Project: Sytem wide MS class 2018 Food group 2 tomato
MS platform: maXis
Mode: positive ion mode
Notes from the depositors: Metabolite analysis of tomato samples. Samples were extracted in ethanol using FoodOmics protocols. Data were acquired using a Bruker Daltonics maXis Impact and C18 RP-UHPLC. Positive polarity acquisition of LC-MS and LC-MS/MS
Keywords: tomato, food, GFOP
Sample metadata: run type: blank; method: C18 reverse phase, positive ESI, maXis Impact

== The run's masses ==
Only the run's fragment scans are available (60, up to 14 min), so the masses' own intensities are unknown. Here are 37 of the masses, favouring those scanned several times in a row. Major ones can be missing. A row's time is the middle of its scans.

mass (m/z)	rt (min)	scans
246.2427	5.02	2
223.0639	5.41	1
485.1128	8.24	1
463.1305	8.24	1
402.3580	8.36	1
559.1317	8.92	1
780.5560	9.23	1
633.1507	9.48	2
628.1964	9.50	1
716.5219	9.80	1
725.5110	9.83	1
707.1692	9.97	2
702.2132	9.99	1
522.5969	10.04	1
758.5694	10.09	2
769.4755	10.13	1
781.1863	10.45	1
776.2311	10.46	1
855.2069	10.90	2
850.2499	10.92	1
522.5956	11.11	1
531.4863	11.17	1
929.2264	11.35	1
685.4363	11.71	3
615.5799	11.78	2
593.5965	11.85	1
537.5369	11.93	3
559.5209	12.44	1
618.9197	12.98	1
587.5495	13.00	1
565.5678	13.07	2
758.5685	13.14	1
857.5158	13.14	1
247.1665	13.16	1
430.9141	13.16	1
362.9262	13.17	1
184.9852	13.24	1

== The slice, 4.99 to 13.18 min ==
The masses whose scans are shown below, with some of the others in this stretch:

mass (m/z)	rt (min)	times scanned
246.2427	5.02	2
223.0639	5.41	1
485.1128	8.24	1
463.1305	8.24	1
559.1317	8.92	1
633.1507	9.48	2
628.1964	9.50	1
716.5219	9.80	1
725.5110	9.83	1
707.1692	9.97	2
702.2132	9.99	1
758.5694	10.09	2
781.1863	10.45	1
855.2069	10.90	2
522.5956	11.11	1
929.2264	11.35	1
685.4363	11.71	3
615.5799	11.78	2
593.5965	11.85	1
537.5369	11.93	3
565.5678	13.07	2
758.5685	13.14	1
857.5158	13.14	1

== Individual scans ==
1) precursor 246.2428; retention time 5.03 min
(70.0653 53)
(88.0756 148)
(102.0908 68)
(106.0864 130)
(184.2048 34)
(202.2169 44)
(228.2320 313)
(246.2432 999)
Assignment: The ion is C14H32NO2+. Estimated probability 1.00.
Peaks:
m/z 202.2169 C12H28NO+
m/z 228.2320 C14H30NO+
m/z 246.2432 C14H32NO2+ (precursor)

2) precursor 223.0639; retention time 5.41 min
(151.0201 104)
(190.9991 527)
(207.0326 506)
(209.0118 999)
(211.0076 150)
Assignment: Reads as metal adduct ion. Estimated probability 0.72.

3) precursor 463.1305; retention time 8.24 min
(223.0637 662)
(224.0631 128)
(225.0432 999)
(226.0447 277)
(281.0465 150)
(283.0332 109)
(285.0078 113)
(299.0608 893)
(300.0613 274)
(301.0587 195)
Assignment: Reads as siloxane background ion. Estimated probability 0.92.

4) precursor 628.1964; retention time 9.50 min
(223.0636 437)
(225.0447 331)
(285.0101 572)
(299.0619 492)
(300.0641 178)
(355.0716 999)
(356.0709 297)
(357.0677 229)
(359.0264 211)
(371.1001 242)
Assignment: Reads as siloxane background ion. Estimated probability 0.95.

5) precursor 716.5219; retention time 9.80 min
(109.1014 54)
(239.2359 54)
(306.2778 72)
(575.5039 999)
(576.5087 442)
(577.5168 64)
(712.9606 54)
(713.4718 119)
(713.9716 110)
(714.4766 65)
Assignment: Lipid: PE 34:2 (C39H74NO8P, [M+H]+). Sum composition; the individual chains are not resolved.
Peaks:
m/z 109.1014 C8H13+
m/z 239.2359 C16H31O+
m/z 306.2778 C20H36NO+
m/z 575.5039 C37H67O4+
m/z 577.5168 C37H69O4+

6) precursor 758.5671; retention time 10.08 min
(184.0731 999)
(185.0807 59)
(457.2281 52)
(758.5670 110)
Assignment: Probably PC 34:2, C42H80NO8P, as [M+H]+. Estimated probability 0.78.
Peaks:
m/z 184.0731 C5H15NO4P+
m/z 185.0807 C9H13O4+
m/z 758.5670 C42H81NO8P+ (precursor)

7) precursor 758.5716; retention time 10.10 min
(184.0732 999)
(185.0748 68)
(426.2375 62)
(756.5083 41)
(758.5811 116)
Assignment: Lipid PC 34:2 (C42H80NO8P, [M+H]+); chains and positions are not fixed. Estimated probability 0.94.
Peaks:
m/z 184.0732 C5H15NO4P+

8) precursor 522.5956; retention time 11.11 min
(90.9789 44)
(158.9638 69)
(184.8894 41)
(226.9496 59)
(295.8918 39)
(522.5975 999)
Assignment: Tentative composition C36H76N+.

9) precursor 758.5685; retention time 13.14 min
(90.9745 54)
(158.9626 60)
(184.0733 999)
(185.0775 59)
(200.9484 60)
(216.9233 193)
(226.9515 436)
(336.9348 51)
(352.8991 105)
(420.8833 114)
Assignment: Fragments are those of a phosphatidylcholine. Mass fits PC 34:2, C42H80NO8P, as [M+H]+. Only the total of carbons and double bonds is known.
Peaks:
m/z 184.0733 C5H15NO4P+

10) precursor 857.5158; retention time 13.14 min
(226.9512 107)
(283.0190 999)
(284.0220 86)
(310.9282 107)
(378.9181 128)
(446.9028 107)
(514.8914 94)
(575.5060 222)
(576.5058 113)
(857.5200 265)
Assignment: Lipid PI 34:2 (C43H79O13P, [M+Na]+); chains and positions are not fixed. Estimated probability 0.91.
Peaks:
m/z 283.0190 C6H13NaO9P+
m/z 575.5060 C37H67O4+
m/z 857.5200 C43H79NaO13P+ (precursor)

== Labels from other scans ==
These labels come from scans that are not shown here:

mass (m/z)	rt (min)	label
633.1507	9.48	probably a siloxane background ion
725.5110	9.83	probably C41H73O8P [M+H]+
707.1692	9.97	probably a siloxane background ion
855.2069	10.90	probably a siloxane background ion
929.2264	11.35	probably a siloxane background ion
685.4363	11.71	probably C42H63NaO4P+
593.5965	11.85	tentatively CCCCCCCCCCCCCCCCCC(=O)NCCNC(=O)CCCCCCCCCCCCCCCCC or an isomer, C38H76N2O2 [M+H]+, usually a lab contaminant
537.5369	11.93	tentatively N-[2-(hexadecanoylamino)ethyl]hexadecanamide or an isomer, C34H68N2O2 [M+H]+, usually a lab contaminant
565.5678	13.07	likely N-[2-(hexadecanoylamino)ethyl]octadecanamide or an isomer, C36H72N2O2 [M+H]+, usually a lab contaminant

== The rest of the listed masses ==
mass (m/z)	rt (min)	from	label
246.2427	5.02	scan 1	C14H32NO2+
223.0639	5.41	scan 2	probably a metal adduct ion
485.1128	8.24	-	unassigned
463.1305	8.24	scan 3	probably a siloxane background ion
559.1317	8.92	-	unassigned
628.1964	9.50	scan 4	probably a siloxane background ion
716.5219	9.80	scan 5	PE 34:2, C39H74NO8P [M+H]+
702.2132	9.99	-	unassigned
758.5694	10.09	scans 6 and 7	likely PC 34:2, C42H80NO8P [M+H]+
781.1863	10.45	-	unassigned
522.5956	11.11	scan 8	tentatively C36H76N+
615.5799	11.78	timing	probably [M+Na]+ of the molecule that gives 593.5965 (C38H76N2O2), usually a lab contaminant
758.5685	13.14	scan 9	PC 34:2, C42H80NO8P [M+H]+
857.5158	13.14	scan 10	PI 34:2, C43H79O13P [M+Na]+

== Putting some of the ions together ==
- At 11.85 min, 2 masses probably come from one molecule, tentatively CCCCCCCCCCCCCCCCCC(=O)NCCNC(=O)CCCCCCCCCCCCCCCCC or an isomer (C38H76N2O2), usually a lab contaminant: 593.5965 [M+H]+ and 615.5799 [M+Na]+.